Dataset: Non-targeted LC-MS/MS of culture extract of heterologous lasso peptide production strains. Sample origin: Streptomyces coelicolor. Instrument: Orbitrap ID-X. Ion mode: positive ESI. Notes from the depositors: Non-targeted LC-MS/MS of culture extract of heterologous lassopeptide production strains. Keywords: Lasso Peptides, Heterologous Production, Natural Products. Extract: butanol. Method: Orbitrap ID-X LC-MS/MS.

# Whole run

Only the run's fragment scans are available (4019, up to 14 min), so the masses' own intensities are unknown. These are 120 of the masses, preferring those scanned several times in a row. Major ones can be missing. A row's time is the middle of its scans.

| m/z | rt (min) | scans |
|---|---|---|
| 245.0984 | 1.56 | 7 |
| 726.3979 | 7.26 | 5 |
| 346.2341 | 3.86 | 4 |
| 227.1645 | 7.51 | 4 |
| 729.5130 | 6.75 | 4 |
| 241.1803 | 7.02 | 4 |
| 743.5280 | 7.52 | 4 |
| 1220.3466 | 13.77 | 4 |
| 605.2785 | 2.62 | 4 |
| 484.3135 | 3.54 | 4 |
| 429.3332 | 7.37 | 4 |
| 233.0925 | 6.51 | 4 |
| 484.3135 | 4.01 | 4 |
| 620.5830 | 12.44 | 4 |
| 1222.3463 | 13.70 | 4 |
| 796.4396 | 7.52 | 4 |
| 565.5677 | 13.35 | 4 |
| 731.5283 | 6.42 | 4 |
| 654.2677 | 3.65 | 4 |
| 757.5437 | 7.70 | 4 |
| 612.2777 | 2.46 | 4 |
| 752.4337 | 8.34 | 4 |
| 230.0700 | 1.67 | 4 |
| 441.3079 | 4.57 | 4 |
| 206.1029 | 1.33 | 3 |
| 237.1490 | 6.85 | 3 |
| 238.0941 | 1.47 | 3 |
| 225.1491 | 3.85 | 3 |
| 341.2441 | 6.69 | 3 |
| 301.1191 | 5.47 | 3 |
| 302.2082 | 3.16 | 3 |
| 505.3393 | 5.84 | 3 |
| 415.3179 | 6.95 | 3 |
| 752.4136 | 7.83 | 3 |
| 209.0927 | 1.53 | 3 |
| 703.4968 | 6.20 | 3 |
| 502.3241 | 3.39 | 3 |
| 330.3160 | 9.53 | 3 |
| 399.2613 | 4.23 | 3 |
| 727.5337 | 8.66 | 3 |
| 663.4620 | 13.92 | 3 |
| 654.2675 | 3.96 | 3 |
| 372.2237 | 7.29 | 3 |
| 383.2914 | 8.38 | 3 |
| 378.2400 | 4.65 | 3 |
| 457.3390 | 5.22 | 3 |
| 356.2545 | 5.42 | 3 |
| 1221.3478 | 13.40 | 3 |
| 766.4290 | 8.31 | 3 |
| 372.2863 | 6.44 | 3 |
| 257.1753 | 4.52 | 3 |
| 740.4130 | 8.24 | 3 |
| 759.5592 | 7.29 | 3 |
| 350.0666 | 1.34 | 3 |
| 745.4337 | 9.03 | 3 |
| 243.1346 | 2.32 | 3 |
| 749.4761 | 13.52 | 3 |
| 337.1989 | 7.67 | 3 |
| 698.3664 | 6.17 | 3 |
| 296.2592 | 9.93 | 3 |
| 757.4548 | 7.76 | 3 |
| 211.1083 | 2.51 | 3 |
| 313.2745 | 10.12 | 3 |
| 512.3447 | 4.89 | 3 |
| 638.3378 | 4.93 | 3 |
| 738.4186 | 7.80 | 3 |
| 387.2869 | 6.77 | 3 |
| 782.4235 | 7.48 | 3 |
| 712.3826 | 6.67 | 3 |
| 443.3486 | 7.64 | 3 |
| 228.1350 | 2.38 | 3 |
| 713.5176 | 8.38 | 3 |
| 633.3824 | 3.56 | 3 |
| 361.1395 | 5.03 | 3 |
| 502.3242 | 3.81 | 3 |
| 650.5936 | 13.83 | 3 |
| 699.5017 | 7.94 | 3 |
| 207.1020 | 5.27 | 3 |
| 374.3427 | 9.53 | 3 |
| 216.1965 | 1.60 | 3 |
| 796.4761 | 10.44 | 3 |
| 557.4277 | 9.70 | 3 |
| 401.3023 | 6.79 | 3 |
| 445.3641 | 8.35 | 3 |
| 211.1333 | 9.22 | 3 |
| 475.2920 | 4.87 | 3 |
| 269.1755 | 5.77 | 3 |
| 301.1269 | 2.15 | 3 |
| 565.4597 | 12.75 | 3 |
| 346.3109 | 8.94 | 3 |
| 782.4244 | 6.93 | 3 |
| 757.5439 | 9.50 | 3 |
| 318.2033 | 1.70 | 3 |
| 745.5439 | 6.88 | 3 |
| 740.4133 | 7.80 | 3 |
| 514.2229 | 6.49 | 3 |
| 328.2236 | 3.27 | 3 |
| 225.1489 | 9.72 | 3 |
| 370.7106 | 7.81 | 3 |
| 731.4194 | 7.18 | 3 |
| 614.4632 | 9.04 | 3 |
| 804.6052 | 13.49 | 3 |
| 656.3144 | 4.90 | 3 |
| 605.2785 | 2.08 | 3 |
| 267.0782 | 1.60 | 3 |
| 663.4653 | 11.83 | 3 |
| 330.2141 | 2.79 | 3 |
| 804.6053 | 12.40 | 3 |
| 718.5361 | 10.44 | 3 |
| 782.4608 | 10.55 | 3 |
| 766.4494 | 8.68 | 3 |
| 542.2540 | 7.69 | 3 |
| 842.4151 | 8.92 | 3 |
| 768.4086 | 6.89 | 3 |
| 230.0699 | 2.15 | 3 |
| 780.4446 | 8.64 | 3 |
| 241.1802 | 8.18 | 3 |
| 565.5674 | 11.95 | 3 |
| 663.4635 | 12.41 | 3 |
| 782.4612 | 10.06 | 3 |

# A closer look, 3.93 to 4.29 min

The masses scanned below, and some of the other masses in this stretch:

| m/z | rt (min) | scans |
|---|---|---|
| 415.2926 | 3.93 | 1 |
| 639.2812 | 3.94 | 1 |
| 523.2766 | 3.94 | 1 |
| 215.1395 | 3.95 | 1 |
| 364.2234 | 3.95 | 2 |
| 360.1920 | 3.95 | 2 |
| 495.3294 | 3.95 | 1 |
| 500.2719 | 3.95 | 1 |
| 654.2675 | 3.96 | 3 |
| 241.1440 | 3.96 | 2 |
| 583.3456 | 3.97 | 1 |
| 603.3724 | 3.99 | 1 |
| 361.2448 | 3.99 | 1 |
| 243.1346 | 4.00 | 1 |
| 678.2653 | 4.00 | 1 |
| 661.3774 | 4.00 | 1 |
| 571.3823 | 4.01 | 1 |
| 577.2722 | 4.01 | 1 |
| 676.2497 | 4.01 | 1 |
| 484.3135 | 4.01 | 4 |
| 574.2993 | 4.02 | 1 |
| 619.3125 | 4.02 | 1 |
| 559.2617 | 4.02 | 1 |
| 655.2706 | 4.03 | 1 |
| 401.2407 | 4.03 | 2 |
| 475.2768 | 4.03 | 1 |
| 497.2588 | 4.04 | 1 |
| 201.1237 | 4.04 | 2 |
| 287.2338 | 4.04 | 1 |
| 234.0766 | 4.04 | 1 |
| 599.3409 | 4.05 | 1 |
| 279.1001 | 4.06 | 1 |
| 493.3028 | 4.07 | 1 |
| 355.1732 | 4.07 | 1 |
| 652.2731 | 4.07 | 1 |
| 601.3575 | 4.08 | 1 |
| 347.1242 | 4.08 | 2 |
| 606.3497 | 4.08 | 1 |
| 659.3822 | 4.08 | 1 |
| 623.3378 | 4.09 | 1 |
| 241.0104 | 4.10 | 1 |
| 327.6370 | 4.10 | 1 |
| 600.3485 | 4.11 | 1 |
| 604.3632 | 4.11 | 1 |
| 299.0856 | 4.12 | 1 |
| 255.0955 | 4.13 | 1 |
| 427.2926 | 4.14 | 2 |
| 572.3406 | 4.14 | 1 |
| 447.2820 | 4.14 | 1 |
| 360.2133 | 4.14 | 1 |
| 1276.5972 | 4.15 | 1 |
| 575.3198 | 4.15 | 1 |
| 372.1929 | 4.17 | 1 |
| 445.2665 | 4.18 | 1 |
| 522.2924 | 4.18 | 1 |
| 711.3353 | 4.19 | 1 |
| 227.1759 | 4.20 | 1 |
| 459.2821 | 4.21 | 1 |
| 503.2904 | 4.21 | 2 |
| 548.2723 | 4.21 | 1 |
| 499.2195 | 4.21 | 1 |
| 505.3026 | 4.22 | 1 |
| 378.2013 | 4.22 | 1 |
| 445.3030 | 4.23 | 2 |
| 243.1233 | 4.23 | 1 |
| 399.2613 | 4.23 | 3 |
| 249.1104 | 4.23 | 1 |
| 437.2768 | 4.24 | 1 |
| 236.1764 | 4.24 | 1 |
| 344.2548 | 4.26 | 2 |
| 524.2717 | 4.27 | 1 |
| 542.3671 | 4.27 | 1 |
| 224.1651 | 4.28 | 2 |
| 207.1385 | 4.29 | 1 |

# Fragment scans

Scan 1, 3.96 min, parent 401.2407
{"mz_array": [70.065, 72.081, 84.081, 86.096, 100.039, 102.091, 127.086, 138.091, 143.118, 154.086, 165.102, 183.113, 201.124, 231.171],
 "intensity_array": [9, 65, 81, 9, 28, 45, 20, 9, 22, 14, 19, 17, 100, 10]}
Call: C18H32N4O6, [M+H]+: Bisucaberin or an isomer (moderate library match). O=C1CCC(=O)NCCCCCN(O)C(=O)CCC(=O)NCCCCCN1O.
Fragment ions: 70.065: C4H8N+; 72.081: C4H10N+; 84.081: C5H10N+; 86.096: C5H12N+; 100.039: C4H6NO2+; 102.091: C5H12NO+; 127.086: C6H11N2O+; 138.091: C8H12NO+; 154.086: C8H12NO2+; 165.102: C9H13N2O+; 183.113: C9H15N2O2+; 201.124: C9H17N2O3+

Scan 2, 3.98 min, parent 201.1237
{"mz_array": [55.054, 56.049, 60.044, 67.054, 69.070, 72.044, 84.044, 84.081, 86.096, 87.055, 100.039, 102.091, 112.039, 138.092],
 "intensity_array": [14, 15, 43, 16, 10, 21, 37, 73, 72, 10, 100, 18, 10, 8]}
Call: Composition C9H17N2O3+; not identified further. Possibly formed in the source.
Fragment ions: 55.054: C4H7+; 56.049: C3H6N+; 60.044: C2H6NO+; 67.054: C5H7+; 69.070: C5H9+; 72.044: C3H6NO+; 84.044: C4H6NO+; 84.081: C5H10N+; 86.096: C5H12N+; 87.055: C3H7N2O+; 100.039: C4H6NO2+; 102.091: C5H12NO+ (C4H5NO2 lost); 112.039: C5H6NO2+ (C4H11NO lost); 138.092: C8H12NO+ (CH5NO2 lost)

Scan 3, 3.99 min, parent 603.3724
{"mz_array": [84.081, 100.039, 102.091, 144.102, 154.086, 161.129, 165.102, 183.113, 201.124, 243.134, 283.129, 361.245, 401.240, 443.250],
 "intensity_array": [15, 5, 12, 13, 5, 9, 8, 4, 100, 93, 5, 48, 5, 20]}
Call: Likely CC(=O)NCCCCCN(O)C(=O)CCC(=O)NCCCCCN(O)C(=O)CCC(=O)NCCCCCN(O)C(C)=O or a close isomer (C27H50N6O9, [M+H]+). Class: Fatty Acyls.
Fragment ions: 84.081: C5H10N+; 100.039: C4H6NO2+; 102.091: C5H12NO+; 144.102: C7H14NO2+; 154.086: C8H12NO2+; 161.129: C7H17N2O2+; 165.102: C9H13N2O+; 183.113: C9H15N2O2+; 201.124: C9H17N2O3+; 243.134: C11H19N2O4+; 361.245: C16H33N4O5+; 401.240: C18H33N4O6+; 443.250: C20H35N4O7+
Candidates for C27H50N6O9 [M+H]+, with the chance of each: CC(=O)NCCCCCN(O)C(=O)CCC(=O)NCCCCCN(O)C(=O)CCC(=O)NCCCCCN(O)C(C)=O: 19%; none of these: 81%

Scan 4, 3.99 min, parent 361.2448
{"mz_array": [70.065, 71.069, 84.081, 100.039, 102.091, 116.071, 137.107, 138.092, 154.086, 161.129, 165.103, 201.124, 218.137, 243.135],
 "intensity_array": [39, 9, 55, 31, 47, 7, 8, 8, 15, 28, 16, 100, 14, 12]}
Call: Tentatively CC(=O)N(O)CCCCCNC(=O)CCC(=O)N(O)CCCCCN or a related isomer (C16H32N4O5, [M+H]+).
Fragment ions: 70.065: C4H8N+; 84.081: C5H10N+; 100.039: C4H6NO2+; 102.091: C5H12NO+; 116.071: C5H10NO2+; 137.107: C8H13N2+; 138.092: C8H12NO+; 154.086: C8H12NO2+; 161.129: C7H17N2O2+; 165.103: C9H13N2O+; 201.124: C9H17N2O3+; 243.135: C11H19N2O4+
Candidates for C16H32N4O5 [M+H]+, with the chance of each: CC(=O)N(O)CCCCCNC(=O)CCC(=O)N(O)CCCCCN: 38%; none of these: 62%

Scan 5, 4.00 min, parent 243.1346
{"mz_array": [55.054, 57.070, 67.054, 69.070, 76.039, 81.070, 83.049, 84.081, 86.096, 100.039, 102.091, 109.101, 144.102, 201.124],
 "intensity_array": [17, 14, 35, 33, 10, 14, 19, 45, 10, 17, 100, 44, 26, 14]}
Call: Likely formula C11H18N2O4 ([M+H]+, ion C11H19N2O4+).
Fragment ions: 55.054: C4H7+; 57.070: C4H9+; 67.054: C5H7+; 69.070: C5H9+; 76.039: C2H6NO2+; 81.070: C6H9+; 83.049: C5H7O+; 84.081: C5H10N+; 86.096: C5H12N+; 100.039: C4H6NO2+; 102.091: C5H12NO+; 109.101: C8H13+; 144.102: C7H14NO2+ (C4H5NO2 lost); 201.124: C9H17N2O3+ (C2H2O lost)
Candidates for C11H18N2O4 [M+H]+, with the chance of each: UNII-73HDP58ZFK, CC(=O)N(O)CCCCCN1C(=O)CCC1=O: 24%; none of these: 76%

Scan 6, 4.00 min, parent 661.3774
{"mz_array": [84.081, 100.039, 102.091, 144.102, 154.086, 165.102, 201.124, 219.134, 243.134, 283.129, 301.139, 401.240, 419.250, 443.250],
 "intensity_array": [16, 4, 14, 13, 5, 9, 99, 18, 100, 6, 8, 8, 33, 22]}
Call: Tentatively N-Succinyldesferrioxamine B, CC(=O)N(O)CCCCCNC(=O)CCC(=O)N(O)CCCCCNC(=O)CCC(=O)N(O)CCCCCNC(=O)CCC(=O)O (C29H52N6O11, [M+H]+). Class: Fatty Acyls.
Fragment ions: 84.081: C5H10N+; 100.039: C4H6NO2+; 102.091: C5H12NO+; 144.102: C7H14NO2+; 154.086: C8H12NO2+; 165.102: C9H13N2O+; 201.124: C9H17N2O3+; 219.134: C9H19N2O4+; 243.134: C11H19N2O4+; 283.129: C13H19N2O5+; 301.139: C13H21N2O6+; 419.250: C18H35N4O7+
Candidates for C29H52N6O11 [M+H]+, with the chance of each: N-Succinyldesferrioxamine B, CC(=O)N(O)CCCCCNC(=O)CCC(=O)N(O)CCCCCNC(=O)CCC(=O)N(O)CCCCCNC(=O)CCC(=O)O: 51%; none of these: 49%

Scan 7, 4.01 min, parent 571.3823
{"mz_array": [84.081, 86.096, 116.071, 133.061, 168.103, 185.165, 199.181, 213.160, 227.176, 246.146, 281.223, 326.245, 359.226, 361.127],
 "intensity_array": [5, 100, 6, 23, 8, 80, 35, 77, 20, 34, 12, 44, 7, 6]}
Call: Likely formula C27H50N6O7 ([M+H]+, ion C27H51N6O7+).
Fragment ions: 84.081: C5H10N+; 86.096: C5H12N+; 116.071: C5H10NO2+; 133.061: C4H9N2O3+; 168.103: C9H14NO2+; 185.165: C10H21N2O+; 199.181: C11H23N2O+; 213.160: C11H21N2O2+; 227.176: C12H23N2O2+; 246.146: C10H20N3O4+; 281.223: C16H29N2O2+; 359.226: C11H31N6O7+
Candidates for C27H50N6O7 [M+H]+, with the chance of each: CCC(C)C(N)C(=O)NC(C(=O)NC(CC(C)C)C(=O)NC(CC(C)C)C(=O)NC(CC(N)=O)C(=O)O)C(C)C (in silico): 4%; CCC(C)C(NC(=O)C(CC(C)C)NC(=O)C(N)C(C)C)C(=O)NC(CC(C)C)C(=O)NC(CC(N)=O)C(=O)O (in silico): 3%; CCC(C)C(N)C(=O)NC(C(=O)NC(C(=O)NC(CC(C)C)C(=O)NC(CC(N)=O)C(=O)O)C(C)CC)C(C)C (in silico): 3%; none of these: 90%

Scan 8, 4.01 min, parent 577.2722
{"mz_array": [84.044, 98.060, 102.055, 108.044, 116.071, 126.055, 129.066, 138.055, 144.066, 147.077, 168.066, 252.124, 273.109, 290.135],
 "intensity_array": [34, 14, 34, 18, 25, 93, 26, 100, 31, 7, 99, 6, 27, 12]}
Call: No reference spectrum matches. No confident formula. Small ions: 168.066 C8H10NO3+, 147.077 C5H11N2O3+, 144.066 C6H10NO3+, 138.055 C7H8NO2+, 129.066 C5H9N2O2+, 126.055 C6H8NO2+, 116.071 C5H10NO2+, 108.044 C6H6NO+, 102.055 C4H8NO2+, 98.060 C5H8NO+, 84.044 C4H6NO+. Possible markers: 84.044 (glutamate or glutamine fragment).

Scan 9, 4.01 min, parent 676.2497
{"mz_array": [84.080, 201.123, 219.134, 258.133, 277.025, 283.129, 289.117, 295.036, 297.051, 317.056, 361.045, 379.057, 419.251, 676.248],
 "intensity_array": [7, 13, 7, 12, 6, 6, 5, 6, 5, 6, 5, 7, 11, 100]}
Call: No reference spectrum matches. No confident formula. Small ions: 84.080 C5H10N+. Possible markers: 84.080 (lysine or pipecolate immonium).

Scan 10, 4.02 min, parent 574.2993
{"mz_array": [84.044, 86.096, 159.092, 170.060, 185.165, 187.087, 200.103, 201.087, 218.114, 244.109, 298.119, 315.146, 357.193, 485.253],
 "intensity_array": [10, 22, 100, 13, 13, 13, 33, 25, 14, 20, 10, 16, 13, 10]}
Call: Likely formula C27H39N7O7 ([M+H]+, ion C27H40N7O7+).
Fragment ions: 84.044: C4H6NO+; 86.096: C5H12N+; 159.092: C10H11N2+; 170.060: C11H8NO+; 185.165: C10H21N2O+; 187.087: C11H11N2O+; 200.103: C8H14N3O3+; 201.087: C8H13N2O4+; 244.109: C13H14N3O2+; 298.119: C16H16N3O3+; 315.146: C16H19N4O3+; 357.193: C19H25N4O3+

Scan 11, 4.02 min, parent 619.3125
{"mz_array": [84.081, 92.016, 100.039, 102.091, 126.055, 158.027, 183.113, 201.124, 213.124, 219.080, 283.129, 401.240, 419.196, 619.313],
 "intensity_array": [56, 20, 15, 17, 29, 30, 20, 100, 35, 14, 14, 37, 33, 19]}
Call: Tentatively Desferrioxamine Te1, O=C1CCC(=O)N(O)CCCCCNC(=O)CCC(=O)N(O)CCSCCNC(=O)CCC(=O)N(O)CCCCCN1 (C26H46N6O9S, [M+H]+). Class: Macrolactams.
Fragment ions: 84.081: C5H10N+; 92.016: C2H6NOS+; 100.039: C4H6NO2+; 102.091: C5H12NO+; 126.055: C6H8NO2+; 158.027: C6H8NO2S+; 183.113: C9H15N2O2+; 201.124: C9H17N2O3+; 213.124: C10H17N2O3+; 283.129: C13H19N2O5+; 401.240: C18H33N4O6+; 419.196: C17H31N4O6S+; 619.313: C26H47N6O9S+ precursor
Candidates for C26H46N6O9S [M+H]+, with the chance of each: Desferrioxamine Te1, O=C1CCC(=O)N(O)CCCCCNC(=O)CCC(=O)N(O)CCSCCNC(=O)CCC(=O)N(O)CCCCCN1: 51%; none of these: 49%

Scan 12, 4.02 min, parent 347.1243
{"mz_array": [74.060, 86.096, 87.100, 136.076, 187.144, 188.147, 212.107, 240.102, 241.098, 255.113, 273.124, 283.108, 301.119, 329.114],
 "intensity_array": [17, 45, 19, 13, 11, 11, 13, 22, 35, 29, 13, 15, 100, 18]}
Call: Composition C17H19N2O6+; not identified further.
Fragment ions: 74.060: C3H8NO+; 86.096: C5H12N+; 136.076: C8H10NO+; 212.107: C14H14NO+; 240.102: C15H14NO2+; 241.098: C14H13N2O2+; 255.113: C15H15N2O2+ (C2H4O4 lost); 273.124: C15H17N2O3+ (C2H2O3 lost); 283.108: C16H15N2O3+ (CH2O2 + H2O lost); 301.119: C16H17N2O4+ (CH2O2 lost); 329.114: C17H17N2O5+ (H2O lost)

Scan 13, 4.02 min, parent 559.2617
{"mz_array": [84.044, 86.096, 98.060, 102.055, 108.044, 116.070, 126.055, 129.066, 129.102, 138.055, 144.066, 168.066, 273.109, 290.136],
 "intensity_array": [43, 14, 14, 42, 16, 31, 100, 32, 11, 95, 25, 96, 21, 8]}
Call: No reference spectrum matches. Formula candidates: C24H39N4O11+, score 0.22. Small ions: 168.066 C8H10NO3+, 144.066 C6H10NO3+, 138.055 C7H8NO2+, 129.102 C6H13N2O+, 129.066 C5H9N2O2+, 126.055 C6H8NO2+, 116.070 C5H10NO2+, 108.044 C6H6NO+, 102.055 C4H8NO2+, 98.060 C5H8NO+, 86.096 C5H12N+, 84.044 C4H6NO+. Possible markers: 84.044 (glutamate or glutamine fragment).

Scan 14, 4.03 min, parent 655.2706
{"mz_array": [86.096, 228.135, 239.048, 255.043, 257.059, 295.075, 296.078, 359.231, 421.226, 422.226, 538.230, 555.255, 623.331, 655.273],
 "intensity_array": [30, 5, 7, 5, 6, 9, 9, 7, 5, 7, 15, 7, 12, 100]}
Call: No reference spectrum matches. No confident formula. Small ions: 86.096 C5H12N+. Possible markers: 86.096 (leucine or isoleucine immonium).

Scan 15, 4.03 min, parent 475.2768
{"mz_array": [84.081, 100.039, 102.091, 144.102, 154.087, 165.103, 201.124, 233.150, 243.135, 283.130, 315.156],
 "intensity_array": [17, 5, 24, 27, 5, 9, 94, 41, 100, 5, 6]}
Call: Tentatively COC(=O)CCC(=O)NCCCCCN(O)C(=O)CCC(=O)NCCCCCN(O)C(C)=O or a related isomer (C21H38N4O8, [M+H]+). Class: Fatty Acyls.
Fragment ions: 84.081: C5H10N+; 100.039: C4H6NO2+; 102.091: C5H12NO+; 144.102: C7H14NO2+; 154.087: C8H12NO2+; 165.103: C9H13N2O+; 201.124: C9H17N2O3+; 233.150: C10H21N2O4+; 243.135: C11H19N2O4+; 283.130: C13H19N2O5+; 315.156: C14H23N2O6+
Candidates for C21H38N4O8 [M+H]+, with the chance of each: COC(=O)CCC(=O)NCCCCCN(O)C(=O)CCC(=O)NCCCCCN(O)C(C)=O: 35%; none of these: 65%

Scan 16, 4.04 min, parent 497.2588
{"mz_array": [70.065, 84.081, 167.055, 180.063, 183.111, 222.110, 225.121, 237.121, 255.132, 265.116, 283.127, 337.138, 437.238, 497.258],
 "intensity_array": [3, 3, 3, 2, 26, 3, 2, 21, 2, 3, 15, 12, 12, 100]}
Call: Appears at about the same time as scan 15, and the two masses fit one molecule, C21H38N4O8, as [M+H]+ there and [M+Na]+ here. Going by this scan only: Tentatively CC(=O)N(O)CCCCCNC(=O)CCC(=O)N(O)CCCCCNC(=O)CCCC(=O)O (C21H38N4O8, [M+Na]+). Class: Fatty Acyls.
Fragment ions: 70.065: C4H8N+; 84.081: C5H10N+; 167.055: C5H11O6+; 180.063: C7H11NNaO3+; 183.111: C7H16N2NaO2+; 222.110: C10H17NNaO3+; 225.121: C9H18N2NaO3+; 237.121: C10H18N2NaO3+; 255.132: C10H20N2NaO4+; 265.116: C11H18N2NaO4+; 283.127: C11H20N2NaO5+; 337.138: C14H22N2NaO6+; 437.238: C19H34N4NaO6+ (C2H4O2 lost); 497.258: C21H38N4NaO8+ precursor
Candidates for C21H38N4O8 [M+Na]+, with the chance of each: CC(=O)N(O)CCCCCNC(=O)CCC(=O)N(O)CCCCCNC(=O)CCCC(=O)O: 50%; COC(=O)CCC(=O)NCCCCCN(O)C(=O)CCC(=O)NCCCCCN(O)C(C)=O: 24%; none of these: 26%

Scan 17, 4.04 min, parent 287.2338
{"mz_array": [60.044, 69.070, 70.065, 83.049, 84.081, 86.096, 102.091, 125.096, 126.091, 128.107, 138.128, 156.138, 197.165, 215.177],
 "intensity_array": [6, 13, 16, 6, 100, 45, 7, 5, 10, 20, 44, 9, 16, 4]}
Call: Ion formula probably C15H31N2O3+.
Fragment ions: 60.044: C2H6NO+; 69.070: C5H9+; 70.065: C4H8N+; 83.049: C5H7O+; 84.081: C5H10N+; 86.096: C5H12N+; 102.091: C5H12NO+; 125.096: C8H13O+; 126.091: C7H12NO+; 128.107: C7H14NO+; 138.128: C9H16N+; 156.138: C9H18NO+; 197.165: C11H21N2O+ (C4H10O2 lost)

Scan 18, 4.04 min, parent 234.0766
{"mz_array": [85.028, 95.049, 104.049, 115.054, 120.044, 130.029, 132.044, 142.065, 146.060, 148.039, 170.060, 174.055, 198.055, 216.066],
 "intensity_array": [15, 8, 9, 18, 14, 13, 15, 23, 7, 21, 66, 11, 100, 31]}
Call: Composition C12H12NO4+; not identified further.
Fragment ions: 85.028: C4H5O2+; 95.049: C6H7O+; 104.049: C7H6N+; 115.054: C9H7+; 120.044: C7H6NO+; 132.044: C8H6NO+; 142.065: C10H8N+ (C2H4O4 lost); 146.060: C9H8NO+ (C3H4O3 lost); 148.039: C8H6NO2+ (C4H6O2 lost); 170.060: C11H8NO+ (CH2O2 + H2O lost); 174.055: C10H8NO2+ (C2H4O2 lost); 198.055: C12H8NO2+ (2 H2O lost); 216.066: C12H10NO3+ (H2O lost)

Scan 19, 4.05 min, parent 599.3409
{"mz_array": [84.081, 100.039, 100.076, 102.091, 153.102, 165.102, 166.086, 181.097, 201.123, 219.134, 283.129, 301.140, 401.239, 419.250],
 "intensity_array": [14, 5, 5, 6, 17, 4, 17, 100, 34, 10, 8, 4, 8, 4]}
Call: Likely formula C27H46N6O9 ([M+H]+, ion C27H47N6O9+). Class: Macrolactams.
Fragment ions: 84.081: C5H10N+; 100.039: C4H6NO2+; 100.076: C5H10NO+; 102.091: C5H12NO+; 153.102: C8H13N2O+; 165.102: C9H13N2O+; 166.086: C9H12NO2+; 181.097: C9H13N2O2+; 201.123: C9H17N2O3+; 219.134: C9H19N2O4+; 283.129: C13H19N2O5+; 401.239: C18H33N4O6+
Candidates for C27H46N6O9 [M+H]+, with the chance of each: O=C1CCC(=O)N(O)CCCCCNC(=O)CCC(=O)N(O)CCCCCNC(=O)CCC(=O)N(O)CCCC=CN1 (in silico): 15%; none of these: 85%

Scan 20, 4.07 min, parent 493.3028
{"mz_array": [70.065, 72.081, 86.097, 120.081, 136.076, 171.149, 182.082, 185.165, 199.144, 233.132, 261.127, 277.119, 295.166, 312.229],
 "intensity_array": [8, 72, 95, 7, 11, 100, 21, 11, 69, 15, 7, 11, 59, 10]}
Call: Likely formula C25H40N4O6 ([M+H]+, ion C25H41N4O6+). Class: Polypeptides.
Fragment ions: 70.065: C4H8N+; 72.081: C4H10N+; 86.097: C5H12N+; 120.081: C8H10N+; 136.076: C8H10NO+; 171.149: C9H19N2O+; 182.082: C9H12NO3+; 185.165: C10H21N2O+; 199.144: C10H19N2O2+; 233.132: C18H17+; 261.127: C19H17O+; 277.119: C14H17N2O4+; 295.166: C15H23N2O4+; 312.229: C16H30N3O3+
Candidates for C25H40N4O6 [M+H]+, with the chance of each: CCC(C)C(NC(=O)C(NC(=O)C(N)C(C)C)C(C)C)C(=O)NC(Cc1ccc(O)cc1)C(=O)O (in silico): 13%; CC(C)CC(NC(=O)C(NC(=O)C(N)C(C)C)C(C)C)C(=O)NC(Cc1ccc(O)cc1)C(=O)O (in silico): 4%; none of these: 83%

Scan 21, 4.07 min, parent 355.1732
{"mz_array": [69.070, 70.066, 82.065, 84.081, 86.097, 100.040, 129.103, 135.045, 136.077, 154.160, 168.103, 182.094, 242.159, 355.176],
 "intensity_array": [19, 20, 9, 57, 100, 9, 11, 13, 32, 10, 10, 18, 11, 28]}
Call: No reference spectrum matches. No confident formula. Small ions: 129.103 C6H13N2O+, 86.097 C5H12N+, 84.081 C5H10N+, 82.065 C5H8N+, 70.066 C4H8N+, 69.070 C5H9+. Possible markers: 86.097 (leucine or isoleucine immonium), 84.081 (lysine or pipecolate immonium), 70.066 (proline immonium).

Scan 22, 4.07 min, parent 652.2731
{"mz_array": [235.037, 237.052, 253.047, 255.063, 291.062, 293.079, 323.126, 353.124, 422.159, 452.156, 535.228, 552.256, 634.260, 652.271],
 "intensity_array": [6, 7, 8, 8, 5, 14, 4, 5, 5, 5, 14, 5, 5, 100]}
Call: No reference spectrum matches. Formula candidates: C33H43NNaO11+, score 0.38. Losses from the precursor: H2O to 634.260.

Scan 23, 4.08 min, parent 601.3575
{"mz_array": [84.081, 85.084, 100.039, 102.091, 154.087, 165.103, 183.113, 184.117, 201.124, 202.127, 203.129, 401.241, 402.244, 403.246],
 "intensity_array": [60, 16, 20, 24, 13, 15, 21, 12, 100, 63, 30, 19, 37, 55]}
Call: Composition C27H49N6O9+; not identified further.
Fragment ions: 84.081: C5H10N+; 100.039: C4H6NO2+; 102.091: C5H12NO+; 154.087: C8H12NO2+; 165.103: C9H13N2O+; 183.113: C9H15N2O2+; 201.124: C9H17N2O3+; 402.244: C15H36N3O9+; 403.246: C22H33N3O4+•

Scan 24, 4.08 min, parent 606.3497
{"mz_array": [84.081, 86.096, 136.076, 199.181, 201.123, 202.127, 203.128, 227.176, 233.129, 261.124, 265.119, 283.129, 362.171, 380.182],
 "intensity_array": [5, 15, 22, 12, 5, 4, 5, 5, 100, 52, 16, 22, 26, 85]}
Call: Likely formula C30H47N5O8 ([M+H]+, ion C30H48N5O8+). Class: Polypeptides.
Fragment ions: 84.081: C5H10N+; 86.096: C5H12N+; 136.076: C8H10NO+; 199.181: C11H23N2O+; 201.123: C9H17N2O3+; 227.176: C12H23N2O2+; 233.129: C13H17N2O2+; 261.124: C14H17N2O3+; 265.119: C13H17N2O4+; 283.129: C13H19N2O5+; 362.171: C18H24N3O5+; 380.182: C18H26N3O6+

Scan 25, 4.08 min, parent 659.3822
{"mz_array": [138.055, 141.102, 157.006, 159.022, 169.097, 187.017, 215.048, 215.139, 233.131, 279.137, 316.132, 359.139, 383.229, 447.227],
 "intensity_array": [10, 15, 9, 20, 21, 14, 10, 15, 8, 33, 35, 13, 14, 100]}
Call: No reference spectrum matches. No confident formula.

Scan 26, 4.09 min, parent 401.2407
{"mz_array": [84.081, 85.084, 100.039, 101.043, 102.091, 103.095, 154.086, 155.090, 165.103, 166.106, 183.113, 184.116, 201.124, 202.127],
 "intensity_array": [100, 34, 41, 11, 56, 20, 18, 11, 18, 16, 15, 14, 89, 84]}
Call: Composition C18H33N4O6+; not identified further. Class: Macrolactams.
Fragment ions: 84.081: C5H10N+; 100.039: C4H6NO2+; 102.091: C5H12NO+; 154.086: C8H12NO2+; 165.103: C9H13N2O+; 183.113: C9H15N2O2+; 201.124: C9H17N2O3+

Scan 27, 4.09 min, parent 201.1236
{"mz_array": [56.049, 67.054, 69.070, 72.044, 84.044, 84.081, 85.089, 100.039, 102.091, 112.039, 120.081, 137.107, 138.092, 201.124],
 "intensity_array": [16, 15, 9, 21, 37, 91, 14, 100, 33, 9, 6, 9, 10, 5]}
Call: Composition C9H17N2O3+; not identified further. Possibly formed in the source.
Fragment ions: 56.049: C3H6N+; 67.054: C5H7+; 69.070: C5H9+; 72.044: C3H6NO+; 84.044: C4H6NO+; 84.081: C5H10N+; 100.039: C4H6NO2+; 102.091: C5H12NO+ (C4H5NO2 lost); 112.039: C5H6NO2+ (C4H11NO lost); 120.081: C8H10N+; 137.107: C8H13N2+ (CH2O2 + H2O lost); 138.092: C8H12NO+ (CH5NO2 lost); 201.124: C9H17N2O3+ precursor

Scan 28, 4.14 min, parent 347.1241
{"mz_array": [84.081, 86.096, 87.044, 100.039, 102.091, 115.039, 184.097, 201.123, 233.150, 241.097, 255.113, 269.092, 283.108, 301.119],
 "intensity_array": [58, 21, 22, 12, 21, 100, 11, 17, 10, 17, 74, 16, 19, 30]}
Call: Ion formula probably C17H19N2O6+.
Fragment ions: 84.081: C5H10N+; 86.096: C5H12N+; 87.044: C4H7O2+; 100.039: C4H6NO2+; 102.091: C5H12NO+; 115.039: C5H7O3+; 184.097: C9H14NO3+; 241.097: C14H13N2O2+; 255.113: C15H15N2O2+ (C2H4O4 lost); 269.092: C15H13N2O3+ (C2H6O3 lost); 283.108: C16H15N2O3+ (CH2O2 + H2O lost); 301.119: C16H17N2O4+ (CH2O2 lost)

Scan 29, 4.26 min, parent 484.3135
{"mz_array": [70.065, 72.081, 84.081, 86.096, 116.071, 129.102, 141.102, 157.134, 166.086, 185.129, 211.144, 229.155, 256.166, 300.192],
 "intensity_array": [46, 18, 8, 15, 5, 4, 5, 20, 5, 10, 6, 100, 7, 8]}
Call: Likely formula C23H41N5O6 ([M+H]+, ion C23H42N5O6+). Class: Polypeptides.
Fragment ions: 70.065: C4H8N+; 72.081: C4H10N+; 84.081: C5H10N+; 86.096: C5H12N+; 116.071: C5H10NO2+; 141.102: C7H13N2O+; 157.134: C8H17N2O+; 166.086: C9H12NO2+; 185.129: C9H17N2O2+; 211.144: C11H19N2O2+; 229.155: C11H21N2O3+; 256.166: C12H22N3O3+; 300.192: C14H26N3O4+

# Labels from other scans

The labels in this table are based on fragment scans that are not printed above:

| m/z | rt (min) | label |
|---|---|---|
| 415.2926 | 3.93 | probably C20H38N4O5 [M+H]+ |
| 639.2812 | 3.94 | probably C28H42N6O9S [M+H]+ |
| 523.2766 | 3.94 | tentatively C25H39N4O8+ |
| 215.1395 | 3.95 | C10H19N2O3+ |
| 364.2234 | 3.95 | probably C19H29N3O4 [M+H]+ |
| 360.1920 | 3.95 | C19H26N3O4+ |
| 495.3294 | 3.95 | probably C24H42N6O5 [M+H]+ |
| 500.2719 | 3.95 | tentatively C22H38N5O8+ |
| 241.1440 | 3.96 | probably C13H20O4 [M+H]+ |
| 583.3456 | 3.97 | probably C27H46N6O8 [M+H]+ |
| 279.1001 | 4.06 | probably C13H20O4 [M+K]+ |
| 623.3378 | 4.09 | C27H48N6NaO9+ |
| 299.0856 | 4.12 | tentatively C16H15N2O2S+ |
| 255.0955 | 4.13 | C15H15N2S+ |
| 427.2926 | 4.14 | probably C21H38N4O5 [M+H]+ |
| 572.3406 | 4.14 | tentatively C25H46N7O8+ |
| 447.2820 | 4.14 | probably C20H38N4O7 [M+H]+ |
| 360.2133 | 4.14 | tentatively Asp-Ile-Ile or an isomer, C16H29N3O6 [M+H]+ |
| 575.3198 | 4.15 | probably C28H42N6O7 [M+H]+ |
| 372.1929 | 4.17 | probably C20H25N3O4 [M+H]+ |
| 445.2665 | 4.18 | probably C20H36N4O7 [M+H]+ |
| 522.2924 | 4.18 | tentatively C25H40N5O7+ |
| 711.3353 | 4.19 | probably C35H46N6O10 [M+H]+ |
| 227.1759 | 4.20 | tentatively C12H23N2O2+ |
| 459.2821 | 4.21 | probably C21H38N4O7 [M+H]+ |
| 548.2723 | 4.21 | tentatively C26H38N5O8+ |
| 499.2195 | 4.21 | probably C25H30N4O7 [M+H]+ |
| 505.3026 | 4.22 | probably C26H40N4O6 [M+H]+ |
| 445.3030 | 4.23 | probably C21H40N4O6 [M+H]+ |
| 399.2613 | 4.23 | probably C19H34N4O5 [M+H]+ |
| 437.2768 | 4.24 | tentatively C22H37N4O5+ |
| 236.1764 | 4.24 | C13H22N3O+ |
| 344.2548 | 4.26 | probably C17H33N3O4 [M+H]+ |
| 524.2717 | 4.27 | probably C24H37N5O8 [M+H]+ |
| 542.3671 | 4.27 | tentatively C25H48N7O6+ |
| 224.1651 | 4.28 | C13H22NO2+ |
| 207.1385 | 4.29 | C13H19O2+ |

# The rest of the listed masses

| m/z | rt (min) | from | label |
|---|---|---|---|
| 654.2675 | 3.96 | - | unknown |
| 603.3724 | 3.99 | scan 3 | likely CC(=O)NCCCCCN(O)C(=O)CCC(=O)NCCCCCN(O)C(=O)CCC(=O)NCCCCCN(O)C(C)=O or an isomer, C27H50N6O9 [M+H]+ |
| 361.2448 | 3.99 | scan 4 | tentatively CC(=O)N(O)CCCCCNC(=O)CCC(=O)N(O)CCCCCN or an isomer, C16H32N4O5 [M+H]+ |
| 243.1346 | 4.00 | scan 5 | probably C11H18N2O4 [M+H]+ |
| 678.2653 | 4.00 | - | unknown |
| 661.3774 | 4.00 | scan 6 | tentatively N-Succinyldesferrioxamine B, C29H52N6O11 [M+H]+ |
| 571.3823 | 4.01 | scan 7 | probably C27H50N6O7 [M+H]+ |
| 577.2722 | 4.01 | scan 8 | unknown |
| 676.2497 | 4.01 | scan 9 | unknown |
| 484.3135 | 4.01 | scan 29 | probably C23H41N5O6 [M+H]+ |
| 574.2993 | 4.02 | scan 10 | probably C27H39N7O7 [M+H]+ |
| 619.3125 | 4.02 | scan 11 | tentatively Desferrioxamine Te1, C26H46N6O9S [M+H]+ |
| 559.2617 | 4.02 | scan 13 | unknown |
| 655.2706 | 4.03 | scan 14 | unknown |
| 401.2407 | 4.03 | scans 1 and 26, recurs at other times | tentatively Bisucaberin or an isomer, C18H32N4O6 [M+H]+ (perhaps background, or a peak's tail) |
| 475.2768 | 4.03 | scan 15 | tentatively COC(=O)CCC(=O)NCCCCCN(O)C(=O)CCC(=O)NCCCCCN(O)C(C)=O or an isomer, C21H38N4O8 [M+H]+ |
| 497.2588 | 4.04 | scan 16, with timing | tentatively CC(=O)N(O)CCCCCNC(=O)CCC(=O)N(O)CCCCCNC(=O)CCCC(=O)O, C21H38N4O8 [M+Na]+, though it may just be [M+Na]+ of the molecule that gives 475.2768 (C21H38N4O8) |
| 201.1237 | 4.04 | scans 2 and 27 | C9H17N2O3+ |
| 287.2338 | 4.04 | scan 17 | tentatively C15H31N2O3+ |
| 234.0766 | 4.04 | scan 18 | C12H12NO4+ |
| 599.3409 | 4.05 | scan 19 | probably C27H46N6O9 [M+H]+ |
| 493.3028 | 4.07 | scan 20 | probably C25H40N4O6 [M+H]+ |
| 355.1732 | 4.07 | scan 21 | unknown |
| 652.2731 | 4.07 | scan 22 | unknown |
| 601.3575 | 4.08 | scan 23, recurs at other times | C27H49N6O9+ (perhaps background, or a peak's tail) |
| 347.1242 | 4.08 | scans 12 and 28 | C17H19N2O6+ |
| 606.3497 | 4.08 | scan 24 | probably C30H47N5O8 [M+H]+ |
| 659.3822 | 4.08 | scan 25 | unknown |
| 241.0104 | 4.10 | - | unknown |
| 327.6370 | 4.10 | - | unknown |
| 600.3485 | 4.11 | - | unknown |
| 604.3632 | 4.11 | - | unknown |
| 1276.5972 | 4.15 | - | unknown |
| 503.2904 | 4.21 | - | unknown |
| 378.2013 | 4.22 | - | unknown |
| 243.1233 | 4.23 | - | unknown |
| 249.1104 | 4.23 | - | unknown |